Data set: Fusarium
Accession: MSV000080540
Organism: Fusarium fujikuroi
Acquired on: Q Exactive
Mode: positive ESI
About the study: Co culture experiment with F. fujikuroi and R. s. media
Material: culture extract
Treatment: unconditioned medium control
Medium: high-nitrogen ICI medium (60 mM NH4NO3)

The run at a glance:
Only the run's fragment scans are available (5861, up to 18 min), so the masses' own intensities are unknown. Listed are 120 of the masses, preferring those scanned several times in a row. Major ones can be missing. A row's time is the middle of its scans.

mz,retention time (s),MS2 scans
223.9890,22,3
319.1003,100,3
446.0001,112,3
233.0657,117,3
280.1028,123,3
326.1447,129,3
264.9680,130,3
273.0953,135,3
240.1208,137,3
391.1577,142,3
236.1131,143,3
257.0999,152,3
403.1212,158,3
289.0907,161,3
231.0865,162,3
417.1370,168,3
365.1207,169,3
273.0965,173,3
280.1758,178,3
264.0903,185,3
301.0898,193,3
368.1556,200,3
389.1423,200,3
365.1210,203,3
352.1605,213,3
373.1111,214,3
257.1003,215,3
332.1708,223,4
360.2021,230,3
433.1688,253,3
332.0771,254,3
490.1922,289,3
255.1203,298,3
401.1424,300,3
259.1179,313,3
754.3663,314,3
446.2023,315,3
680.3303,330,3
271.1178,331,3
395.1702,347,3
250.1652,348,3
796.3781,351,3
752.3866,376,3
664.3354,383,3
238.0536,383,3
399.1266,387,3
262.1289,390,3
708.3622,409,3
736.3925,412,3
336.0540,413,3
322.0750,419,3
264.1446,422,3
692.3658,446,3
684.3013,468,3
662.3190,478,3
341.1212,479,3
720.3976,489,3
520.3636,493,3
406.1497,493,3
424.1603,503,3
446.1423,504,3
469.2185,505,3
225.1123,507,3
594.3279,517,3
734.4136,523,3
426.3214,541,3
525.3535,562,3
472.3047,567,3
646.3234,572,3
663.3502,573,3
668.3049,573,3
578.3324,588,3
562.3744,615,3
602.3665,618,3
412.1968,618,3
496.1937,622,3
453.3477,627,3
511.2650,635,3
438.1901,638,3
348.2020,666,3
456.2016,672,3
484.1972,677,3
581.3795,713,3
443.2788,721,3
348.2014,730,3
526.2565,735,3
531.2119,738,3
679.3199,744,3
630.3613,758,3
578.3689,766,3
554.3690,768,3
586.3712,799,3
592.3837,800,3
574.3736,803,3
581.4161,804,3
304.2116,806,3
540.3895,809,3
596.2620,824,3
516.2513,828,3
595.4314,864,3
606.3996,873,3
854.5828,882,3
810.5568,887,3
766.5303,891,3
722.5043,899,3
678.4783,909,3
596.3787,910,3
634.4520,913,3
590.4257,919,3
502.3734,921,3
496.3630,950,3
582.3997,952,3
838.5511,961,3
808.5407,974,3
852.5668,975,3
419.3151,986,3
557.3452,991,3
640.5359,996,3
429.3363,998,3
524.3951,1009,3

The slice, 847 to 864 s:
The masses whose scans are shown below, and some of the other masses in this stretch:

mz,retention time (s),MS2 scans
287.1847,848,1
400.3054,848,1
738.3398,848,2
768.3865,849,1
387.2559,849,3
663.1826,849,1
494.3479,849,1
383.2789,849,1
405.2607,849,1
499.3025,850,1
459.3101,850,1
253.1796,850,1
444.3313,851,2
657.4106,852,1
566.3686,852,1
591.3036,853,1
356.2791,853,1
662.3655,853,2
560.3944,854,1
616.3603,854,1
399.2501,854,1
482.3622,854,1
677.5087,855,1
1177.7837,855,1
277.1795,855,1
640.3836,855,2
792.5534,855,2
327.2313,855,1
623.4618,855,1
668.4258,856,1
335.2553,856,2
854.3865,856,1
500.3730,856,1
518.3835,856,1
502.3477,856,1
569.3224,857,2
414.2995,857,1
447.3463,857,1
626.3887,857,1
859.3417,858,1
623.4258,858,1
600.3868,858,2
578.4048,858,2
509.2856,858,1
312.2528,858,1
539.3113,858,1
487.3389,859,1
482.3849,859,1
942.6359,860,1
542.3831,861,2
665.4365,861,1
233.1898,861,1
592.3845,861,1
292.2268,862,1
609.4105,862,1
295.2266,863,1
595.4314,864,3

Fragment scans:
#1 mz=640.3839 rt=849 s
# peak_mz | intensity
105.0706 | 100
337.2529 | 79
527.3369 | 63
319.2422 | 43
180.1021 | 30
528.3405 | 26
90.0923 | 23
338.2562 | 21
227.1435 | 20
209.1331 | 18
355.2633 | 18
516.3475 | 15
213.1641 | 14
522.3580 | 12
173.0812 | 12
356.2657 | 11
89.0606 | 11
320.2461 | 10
Tentative composition C37H54NO8+.
Annotated peaks:
90.0923 C4H12NO+
105.0706 C8H9+
173.0812 C8H13O4+
180.1021 C10H14NO2+
209.1331 C16H17+
213.1641 C16H21+
227.1435 C16H19O+
319.2422 C24H31+
337.2529 C24H33O+
355.2633 C24H35O2+
516.3475 C34H46NO3+
522.3580 C33H48NO4+
527.3369 C32H47O6+

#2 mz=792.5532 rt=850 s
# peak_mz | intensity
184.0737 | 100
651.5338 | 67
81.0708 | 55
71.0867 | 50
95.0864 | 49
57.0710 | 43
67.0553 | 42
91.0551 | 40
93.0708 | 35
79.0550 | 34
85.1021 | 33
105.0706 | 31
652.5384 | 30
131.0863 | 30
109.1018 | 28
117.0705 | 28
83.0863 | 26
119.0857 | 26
Ion formula C45H79NO8P+; adduct and structure open. Class: Glycerophospholipids.
Annotated peaks:
57.0710 C4H9+
67.0553 C5H7+
71.0867 C5H11+
79.0550 C6H7+
81.0708 C6H9+
83.0863 C6H11+
85.1021 C6H13+
91.0551 C7H7+
93.0708 C7H9+
95.0864 C7H11+
105.0706 C8H9+
109.1018 C8H13+
117.0705 C9H9+
119.0857 C9H11+
131.0863 C10H11+
184.0737 C5H15NO4P+

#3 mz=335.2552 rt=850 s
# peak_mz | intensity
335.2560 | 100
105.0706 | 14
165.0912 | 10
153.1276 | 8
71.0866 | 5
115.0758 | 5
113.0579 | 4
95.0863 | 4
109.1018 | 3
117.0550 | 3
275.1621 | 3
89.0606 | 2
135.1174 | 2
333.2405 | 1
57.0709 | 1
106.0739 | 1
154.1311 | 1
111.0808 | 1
By mass alone: 135.1174 C10H15+, 117.0550 C5H9O3+, 115.0758 C6H11O2+, 111.0808 C7H11O+, 109.1018 C8H13+, 105.0706 C8H9+, 95.0863 C7H11+, 89.0606 C4H9O2+. Formula candidates: C19H36NaO3+, score 0.08.

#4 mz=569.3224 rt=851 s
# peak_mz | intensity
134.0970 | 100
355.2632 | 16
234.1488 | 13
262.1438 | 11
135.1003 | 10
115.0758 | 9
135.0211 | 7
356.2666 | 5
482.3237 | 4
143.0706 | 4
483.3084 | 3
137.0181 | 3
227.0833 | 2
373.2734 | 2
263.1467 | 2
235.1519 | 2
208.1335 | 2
Ion C32H45N2O7+, likely [M+H]+ of C32H44N2O7; structure open. Another ion of the same compound would help confirm this.
Annotated peaks:
115.0758 C6H11O2+
134.0970 C9H12N+
234.1488 C14H20NO2+
262.1438 C15H20NO3+
355.2632 C24H35O2+

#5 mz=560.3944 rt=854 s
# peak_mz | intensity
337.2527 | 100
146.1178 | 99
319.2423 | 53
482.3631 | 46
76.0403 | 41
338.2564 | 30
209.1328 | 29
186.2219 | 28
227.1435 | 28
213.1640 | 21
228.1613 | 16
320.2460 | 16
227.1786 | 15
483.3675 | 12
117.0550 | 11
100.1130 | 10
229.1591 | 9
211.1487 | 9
Tentative composition C33H54NO6+. This scan alone may not settle the call.
Annotated peaks:
76.0403 C2H6NO2+
100.1130 C6H14N+
117.0550 C5H9O3+
146.1178 C7H16NO2+
186.2219 C12H28N+
209.1328 C16H17+
211.1487 C16H19+
213.1640 C16H21+
227.1435 C16H19O+
229.1591 C16H21O+
337.2527 C24H33O+
482.3631 C31H48NO3+ (loss of C2H6O3)

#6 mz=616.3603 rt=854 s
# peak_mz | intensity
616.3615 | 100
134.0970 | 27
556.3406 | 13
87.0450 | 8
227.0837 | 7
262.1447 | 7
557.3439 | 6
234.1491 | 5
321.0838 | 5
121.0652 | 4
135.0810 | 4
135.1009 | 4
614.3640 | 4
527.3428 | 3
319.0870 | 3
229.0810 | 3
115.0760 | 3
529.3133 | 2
Ion C33H55KNO7+, likely [M+K]+ of C33H55NO7; structure open. Class: Steroids and steroid derivatives. Another ion of the same compound would help confirm this.
Annotated peaks:
87.0450 C4H7O2+
115.0760 C6H11O2+
121.0652 C8H9O+
134.0970 C9H12N+
135.0810 C9H11O+
227.0837 C13H16KO+
234.1491 C14H20NO2+
262.1447 C15H20NO3+
556.3406 C31H51KNO5+ (loss of C2H4O2)
616.3615 C33H55KNO7+ (precursor)

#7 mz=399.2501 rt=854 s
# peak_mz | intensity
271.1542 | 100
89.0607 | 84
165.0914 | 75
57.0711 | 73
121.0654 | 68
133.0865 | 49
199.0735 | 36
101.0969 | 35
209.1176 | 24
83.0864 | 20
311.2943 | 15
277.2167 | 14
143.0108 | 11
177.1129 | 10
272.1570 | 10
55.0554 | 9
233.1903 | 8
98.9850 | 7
Ion formula C18H40O7P+; adduct and structure open.
Annotated peaks:
83.0864 C6H11+
89.0607 C4H9O2+
98.9850 H4O4P+
101.0969 C6H13O+
121.0654 C8H9O+
133.0865 C6H13O3+
143.0108 C2H8O5P+
165.0914 C10H13O2+
177.1129 C8H17O4+
199.0735 C6H16O5P+
209.1176 C12H17O3+
233.1903 C16H25O+

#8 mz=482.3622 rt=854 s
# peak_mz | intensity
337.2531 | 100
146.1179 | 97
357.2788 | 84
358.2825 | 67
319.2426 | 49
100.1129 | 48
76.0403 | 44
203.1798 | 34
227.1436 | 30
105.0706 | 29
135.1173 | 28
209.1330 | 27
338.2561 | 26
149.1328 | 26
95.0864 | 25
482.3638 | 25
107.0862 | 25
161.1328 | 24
Formula candidates: C31H48NO3+, score 0.63. Under C31H48NO3+: fragments: 357.2788 C24H37O2+, 337.2531 C24H33O+, 319.2426 C24H31+, 227.1436 C16H19O+, 209.1330 C16H17+, 203.1798 C15H23+, 161.1328 C12H17+, 149.1328 C11H17+, 146.1179 C7H16NO2+, 135.1173 C10H15+, 107.0862 C8H11+, 105.0706 C8H9+, 100.1129 C6H14N+, 95.0864 C7H11+, 76.0403 C2H6NO2+.

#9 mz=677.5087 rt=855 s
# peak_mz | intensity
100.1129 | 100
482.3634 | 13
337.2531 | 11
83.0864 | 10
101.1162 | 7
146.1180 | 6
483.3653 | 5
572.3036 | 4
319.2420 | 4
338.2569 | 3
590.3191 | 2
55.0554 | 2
By mass alone: 146.1180 C7H16NO2+, 100.1129 C6H14N+, 83.0864 C6H11+. Formula candidates: C39H69N2O7+, score 0.28.

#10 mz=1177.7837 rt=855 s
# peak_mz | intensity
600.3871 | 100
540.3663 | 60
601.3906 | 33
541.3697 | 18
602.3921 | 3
Appears at about the same time as scan 6, and together they fit one molecule, C33H55NO7, as [M+K]+ there and [2M+Na]+ here. So this ion is probably C66H110N2NaO14+.

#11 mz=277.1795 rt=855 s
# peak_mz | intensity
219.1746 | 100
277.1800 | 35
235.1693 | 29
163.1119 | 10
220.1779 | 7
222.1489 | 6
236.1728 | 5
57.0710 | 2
Ion formula C17H25O3+; adduct and structure open.
Annotated peaks:
163.1119 C11H15O+
219.1746 C15H23O+ (loss of C2H2O2)
235.1693 C15H23O2+ (loss of C2H2O)
277.1800 C17H25O3+ (precursor)

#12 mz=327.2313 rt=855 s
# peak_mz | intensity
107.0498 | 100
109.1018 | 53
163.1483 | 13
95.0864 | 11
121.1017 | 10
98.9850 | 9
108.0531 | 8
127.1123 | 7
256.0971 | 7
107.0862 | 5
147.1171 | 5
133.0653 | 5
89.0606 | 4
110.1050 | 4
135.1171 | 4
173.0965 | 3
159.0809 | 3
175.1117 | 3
Ion C22H31O2+, likely [M+H]+ of C22H30O2; structure open.
Annotated peaks:
95.0864 C7H11+
107.0498 C7H7O+
107.0862 C8H11+
109.1018 C8H13+
121.1017 C9H13+
127.1123 C8H15O+
133.0653 C9H9O+
147.1171 C11H15+
163.1483 C12H19+

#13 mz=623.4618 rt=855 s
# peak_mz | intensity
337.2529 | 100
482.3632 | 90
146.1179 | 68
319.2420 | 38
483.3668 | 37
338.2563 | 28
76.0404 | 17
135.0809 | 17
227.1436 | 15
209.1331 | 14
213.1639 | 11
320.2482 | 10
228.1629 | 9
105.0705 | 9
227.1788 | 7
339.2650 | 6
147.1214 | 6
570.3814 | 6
Tentative composition C35H63N2O7+. Class: Steroids and steroid derivatives.
Annotated peaks:
76.0404 C2H6NO2+
105.0705 C8H9+
135.0809 C9H11O+
146.1179 C7H16NO2+
209.1331 C16H17+
213.1639 C16H21+
227.1436 C16H19O+
319.2420 C24H31+
337.2529 C24H33O+
339.2650 C19H35N2O3+
482.3632 C28H50O6+•

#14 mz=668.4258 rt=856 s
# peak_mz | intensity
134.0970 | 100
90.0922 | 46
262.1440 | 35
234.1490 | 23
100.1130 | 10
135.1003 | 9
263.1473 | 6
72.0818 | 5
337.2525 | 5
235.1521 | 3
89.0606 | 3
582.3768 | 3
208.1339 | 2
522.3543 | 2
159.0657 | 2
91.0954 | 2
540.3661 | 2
By mass alone: 134.0970 C9H12N+, 100.1130 C6H14N+, 90.0922 C4H12NO+, 72.0818 C4H10N+.

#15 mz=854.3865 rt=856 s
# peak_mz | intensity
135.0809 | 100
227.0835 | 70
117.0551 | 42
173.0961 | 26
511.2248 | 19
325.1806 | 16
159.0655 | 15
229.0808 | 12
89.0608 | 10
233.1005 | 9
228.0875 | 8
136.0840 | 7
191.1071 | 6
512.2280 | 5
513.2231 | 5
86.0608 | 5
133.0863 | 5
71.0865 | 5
By mass alone: 135.0809 C9H11O+, 117.0551 C5H9O3+.

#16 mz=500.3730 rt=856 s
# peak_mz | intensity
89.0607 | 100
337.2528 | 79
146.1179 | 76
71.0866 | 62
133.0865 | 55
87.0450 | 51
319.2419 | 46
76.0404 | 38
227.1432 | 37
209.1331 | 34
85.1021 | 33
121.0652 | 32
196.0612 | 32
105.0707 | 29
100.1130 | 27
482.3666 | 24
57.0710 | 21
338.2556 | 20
By mass alone: 146.1179 C7H16NO2+, 133.0865 C6H13O3+, 121.0652 C8H9O+, 105.0707 C8H9+, 100.1130 C6H14N+, 89.0607 C4H9O2+, 87.0450 C4H7O2+, 85.1021 C6H13+.

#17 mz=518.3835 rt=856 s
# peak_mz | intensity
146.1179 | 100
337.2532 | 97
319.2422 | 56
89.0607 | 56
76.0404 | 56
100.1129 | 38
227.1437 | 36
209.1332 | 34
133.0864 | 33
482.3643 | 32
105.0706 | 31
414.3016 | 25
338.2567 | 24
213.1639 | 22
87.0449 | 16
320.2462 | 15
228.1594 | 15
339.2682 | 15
Losses from the precursor: 2 H2O to 482.3643. By mass alone: 146.1179 C7H16NO2+, 133.0864 C6H13O3+, 105.0706 C8H9+, 100.1129 C6H14N+, 89.0607 C4H9O2+, 87.0449 C4H7O2+. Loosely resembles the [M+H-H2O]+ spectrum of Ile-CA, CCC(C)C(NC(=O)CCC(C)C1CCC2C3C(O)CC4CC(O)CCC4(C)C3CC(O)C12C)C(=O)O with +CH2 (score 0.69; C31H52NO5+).

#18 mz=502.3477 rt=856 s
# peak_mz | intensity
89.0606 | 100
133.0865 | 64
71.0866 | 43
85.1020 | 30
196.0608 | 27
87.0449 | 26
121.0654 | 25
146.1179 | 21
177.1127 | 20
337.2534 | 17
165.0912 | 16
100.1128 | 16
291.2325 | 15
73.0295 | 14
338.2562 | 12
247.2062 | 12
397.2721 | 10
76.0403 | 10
By mass alone: 146.1179 C7H16NO2+, 133.0865 C6H13O3+, 121.0654 C8H9O+, 100.1128 C6H14N+, 89.0606 C4H9O2+, 87.0449 C4H7O2+, 85.1020 C6H13+.

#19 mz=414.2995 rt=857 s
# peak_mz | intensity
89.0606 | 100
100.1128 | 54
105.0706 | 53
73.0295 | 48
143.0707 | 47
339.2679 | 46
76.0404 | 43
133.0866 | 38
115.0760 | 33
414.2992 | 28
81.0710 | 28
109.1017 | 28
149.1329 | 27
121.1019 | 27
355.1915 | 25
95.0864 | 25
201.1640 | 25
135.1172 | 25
Ion formula C26H40NO3+; adduct and structure open.
Annotated peaks:
73.0295 C3H5O2+
76.0404 C2H6NO2+
81.0710 C6H9+
95.0864 C7H11+
100.1128 C6H14N+
105.0706 C8H9+
109.1017 C8H13+
115.0760 C6H11O2+
121.1019 C9H13+
135.1172 C10H15+
149.1329 C11H17+
201.1640 C15H21+
339.2679 C24H35O+ (loss of C2H5NO2)
414.2992 C26H40NO3+ (precursor)

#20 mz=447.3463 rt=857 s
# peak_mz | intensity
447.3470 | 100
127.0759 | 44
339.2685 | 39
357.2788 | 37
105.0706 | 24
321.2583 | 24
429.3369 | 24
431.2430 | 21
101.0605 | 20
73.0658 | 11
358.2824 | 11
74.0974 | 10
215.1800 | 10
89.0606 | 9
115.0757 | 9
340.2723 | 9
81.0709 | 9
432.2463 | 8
[M+H-H2O]+ of C28H48O5; probably CCC(O)COC(=O)CCC(C)C1CCC2C3CCC4CC(O)CCC4(C)C3CC(O)C12C or a near isomer. Class: Steroids and steroid derivatives.
Annotated peaks:
73.0658 C4H9O+
81.0709 C6H9+
101.0605 C5H9O2+
105.0706 C8H9+
115.0757 C6H11O2+
127.0759 C7H11O2+
215.1800 C16H23+
357.2788 C24H37O2+ (loss of C4H10O2)
429.3369 C28H45O3+ (loss of H2O)
447.3470 C28H47O4+ (precursor)
Structure candidates for C28H48O5 [M+H-H2O]+, most likely first:
CCC(O)COC(=O)CCC(C)C1CCC2C3CCC4CC(O)CCC4(C)C3CC(O)C12C: 0.07
CCC(CO)OC(=O)CCC(C)C1CCC2C3CCC4CC(O)CCC4(C)C3CC(O)C12C: 0.05
CC(O)C(C)OC(=O)CCC(C)C1CCC2C3CCC4CC(O)CCC4(C)C3CC(O)C12C: 0.05
not listed: 0.83

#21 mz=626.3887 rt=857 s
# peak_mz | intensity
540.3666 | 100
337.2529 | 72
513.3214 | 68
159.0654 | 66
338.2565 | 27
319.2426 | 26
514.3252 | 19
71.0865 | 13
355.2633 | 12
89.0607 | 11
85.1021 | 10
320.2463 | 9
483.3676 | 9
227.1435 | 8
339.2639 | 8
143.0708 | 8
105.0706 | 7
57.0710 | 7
Tentative composition C33H56NO10+.
Annotated peaks:
57.0710 C4H9+
71.0865 C5H11+
85.1021 C6H13+
89.0607 C4H9O2+
105.0706 C8H9+
159.0654 C7H11O4+
227.1435 C16H19O+
319.2426 C24H31+
337.2529 C24H33O+
355.2633 C24H35O2+
483.3676 C28H51O6+
513.3214 C31H45O6+
540.3666 C30H52O8+•

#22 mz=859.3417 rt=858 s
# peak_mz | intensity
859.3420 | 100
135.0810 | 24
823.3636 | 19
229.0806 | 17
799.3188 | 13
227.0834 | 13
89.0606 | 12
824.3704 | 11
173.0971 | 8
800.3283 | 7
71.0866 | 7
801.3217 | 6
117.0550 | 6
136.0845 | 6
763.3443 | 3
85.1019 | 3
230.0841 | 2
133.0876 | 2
By mass alone: 135.0810 C9H11O+, 117.0550 C5H9O3+, 89.0606 C4H9O2+, 85.1019 C6H13+.

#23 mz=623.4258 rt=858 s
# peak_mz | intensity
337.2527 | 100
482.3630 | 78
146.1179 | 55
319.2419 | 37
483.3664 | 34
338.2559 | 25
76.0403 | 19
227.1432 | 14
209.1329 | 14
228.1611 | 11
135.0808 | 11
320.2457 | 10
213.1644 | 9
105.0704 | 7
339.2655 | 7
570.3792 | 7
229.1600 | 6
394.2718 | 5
Tentative composition C34H59N2O8+. Class: Steroids and steroid derivatives.
Annotated peaks:
76.0403 C2H6NO2+
105.0704 C8H9+
135.0808 C9H11O+
146.1179 C7H16NO2+
209.1329 C16H17+
213.1644 C16H21+
227.1432 C16H19O+
228.1611 C12H22NO3+
229.1600 C16H21O+
319.2419 C24H31+
337.2527 C24H33O+
339.2655 C19H35N2O3+
482.3630 C31H48NO3+
570.3792 C34H52NO6+ (loss of 2 H2O + NH3)

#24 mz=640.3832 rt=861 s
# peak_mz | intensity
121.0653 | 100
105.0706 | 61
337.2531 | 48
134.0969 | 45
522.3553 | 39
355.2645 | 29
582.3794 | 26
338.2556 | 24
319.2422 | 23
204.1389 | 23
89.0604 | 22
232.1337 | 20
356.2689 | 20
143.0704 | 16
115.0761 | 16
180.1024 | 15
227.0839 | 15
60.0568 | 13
Tentative composition C37H54NO8+. This scan alone may not settle the call.
Annotated peaks:
105.0706 C8H9+
115.0761 C6H11O2+
121.0653 C8H9O+
134.0969 C9H12N+
180.1024 C10H14NO2+
204.1389 C13H18NO+
232.1337 C14H18NO2+
319.2422 C24H31+
337.2531 C24H33O+
355.2645 C24H35O2+
522.3553 C30H50O7+•
582.3794 C35H52NO6+ (loss of C2H2O2)

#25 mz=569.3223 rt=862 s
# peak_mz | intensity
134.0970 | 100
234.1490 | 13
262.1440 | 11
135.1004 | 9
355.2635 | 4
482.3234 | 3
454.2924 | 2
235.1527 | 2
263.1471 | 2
Ion C32H45N2O7+, likely [M+H]+ of C32H44N2O7; structure open. Another ion of the same compound would help confirm this.
Annotated peaks:
134.0970 C9H12N+
234.1490 C14H20NO2+
262.1440 C15H20NO3+
355.2635 C24H35O2+

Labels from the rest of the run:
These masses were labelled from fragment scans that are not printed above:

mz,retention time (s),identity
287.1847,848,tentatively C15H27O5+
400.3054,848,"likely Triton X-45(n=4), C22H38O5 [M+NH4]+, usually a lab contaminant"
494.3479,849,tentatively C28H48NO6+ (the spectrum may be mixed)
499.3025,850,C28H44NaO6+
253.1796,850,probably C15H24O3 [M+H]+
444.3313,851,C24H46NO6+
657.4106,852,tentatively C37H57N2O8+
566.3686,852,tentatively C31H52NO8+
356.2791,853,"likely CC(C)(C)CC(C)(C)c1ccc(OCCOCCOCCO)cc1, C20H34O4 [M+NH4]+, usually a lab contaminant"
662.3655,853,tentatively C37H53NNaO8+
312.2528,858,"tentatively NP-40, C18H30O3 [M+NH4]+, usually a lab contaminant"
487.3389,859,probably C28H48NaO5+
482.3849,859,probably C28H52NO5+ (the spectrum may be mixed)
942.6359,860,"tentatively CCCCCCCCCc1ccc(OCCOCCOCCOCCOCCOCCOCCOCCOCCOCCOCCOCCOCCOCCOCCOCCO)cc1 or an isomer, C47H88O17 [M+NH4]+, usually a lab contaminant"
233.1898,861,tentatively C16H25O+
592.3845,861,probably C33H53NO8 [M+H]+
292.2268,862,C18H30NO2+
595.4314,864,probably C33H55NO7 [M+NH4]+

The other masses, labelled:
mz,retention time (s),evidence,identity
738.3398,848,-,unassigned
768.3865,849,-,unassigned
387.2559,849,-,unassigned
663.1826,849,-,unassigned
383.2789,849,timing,"probably [M+H]+ of the molecule that gives 400.3054 (likely Triton X-45(n=4)), usually a lab contaminant"
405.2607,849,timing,"probably [M+Na]+ of the molecule that gives 400.3054 (likely Triton X-45(n=4)), usually a lab contaminant"
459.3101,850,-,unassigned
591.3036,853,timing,probably [M+Na]+ of the molecule that gives 569.3224 (C32H44N2O7)
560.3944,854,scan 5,tentatively C33H54NO6+
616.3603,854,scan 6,probably C33H55NO7 [M+K]+
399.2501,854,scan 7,C18H40O7P+
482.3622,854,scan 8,unassigned
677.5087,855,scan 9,unassigned
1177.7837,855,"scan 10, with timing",probably [2M+Na]+ of the molecule that gives 616.3603 (C33H55NO7)
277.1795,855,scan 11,C17H25O3+
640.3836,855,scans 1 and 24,tentatively C37H54NO8+
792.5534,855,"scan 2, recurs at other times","C45H79NO8P+ (perhaps background, or a peak's tail)"
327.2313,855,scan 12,probably C22H30O2 [M+H]+
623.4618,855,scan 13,tentatively C35H63N2O7+
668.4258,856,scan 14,unassigned
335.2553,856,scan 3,unassigned
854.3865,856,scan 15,unassigned
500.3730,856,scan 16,unassigned
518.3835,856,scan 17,unassigned
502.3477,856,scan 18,unassigned
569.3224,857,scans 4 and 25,probably C32H44N2O7 [M+H]+
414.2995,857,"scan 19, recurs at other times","C26H40NO3+ (perhaps background, or a peak's tail)"
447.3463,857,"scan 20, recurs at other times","likely CCC(O)COC(=O)CCC(C)C1CCC2C3CCC4CC(O)CCC4(C)C3CC(O)C12C or an isomer, C28H48O5 [M+H-H2O]+ (perhaps background, or a peak's tail)"
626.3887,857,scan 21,tentatively C33H56NO10+
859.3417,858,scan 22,unassigned
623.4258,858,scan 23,tentatively C34H59N2O8+
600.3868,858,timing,probably [M+Na]+ of the molecule that gives 616.3603 (C33H55NO7)
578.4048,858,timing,probably [M+H]+ of the molecule that gives 616.3603 (C33H55NO7)
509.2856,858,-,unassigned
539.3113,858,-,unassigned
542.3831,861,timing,probably [M+H-2H2O]+ of the molecule that gives 595.4314 (C33H55NO7)
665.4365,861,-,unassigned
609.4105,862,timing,probably [M+NH4]+ of the molecule that gives 592.3845 (C33H53NO8)
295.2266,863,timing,"probably [M+H]+ of the molecule that gives 312.2528 (tentatively NP-40), usually a lab contaminant"

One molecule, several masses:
- At 848 s, 3 masses probably come from one molecule, likely Triton X-45(n=4) (C22H38O5), usually a lab contaminant: 400.3054 [M+NH4]+, 383.2789 [M+H]+ and 405.2607 [M+Na]+.
- At 854 s, 4 masses probably come from one molecule, C33H55NO7: 616.3603 [M+K]+, 578.4048 [M+H]+, 600.3868 [M+Na]+ and 1177.7837 [2M+Na]+.
- At 857 s, 2 masses probably come from one molecule, C32H44N2O7: 569.3224 [M+H]+ and 591.3036 [M+Na]+.
- At 858 s, 2 masses probably come from one molecule, tentatively NP-40 (C18H30O3), usually a lab contaminant: 312.2528 [M+NH4]+ and 295.2266 [M+H]+.
- At 861 s, 2 masses probably come from one molecule, C33H53NO8: 592.3845 [M+H]+ and 609.4105 [M+NH4]+.
- At 864 s, 2 masses probably come from one molecule, C33H55NO7: 595.4314 [M+NH4]+ and 542.3831 [M+H-2H2O]+.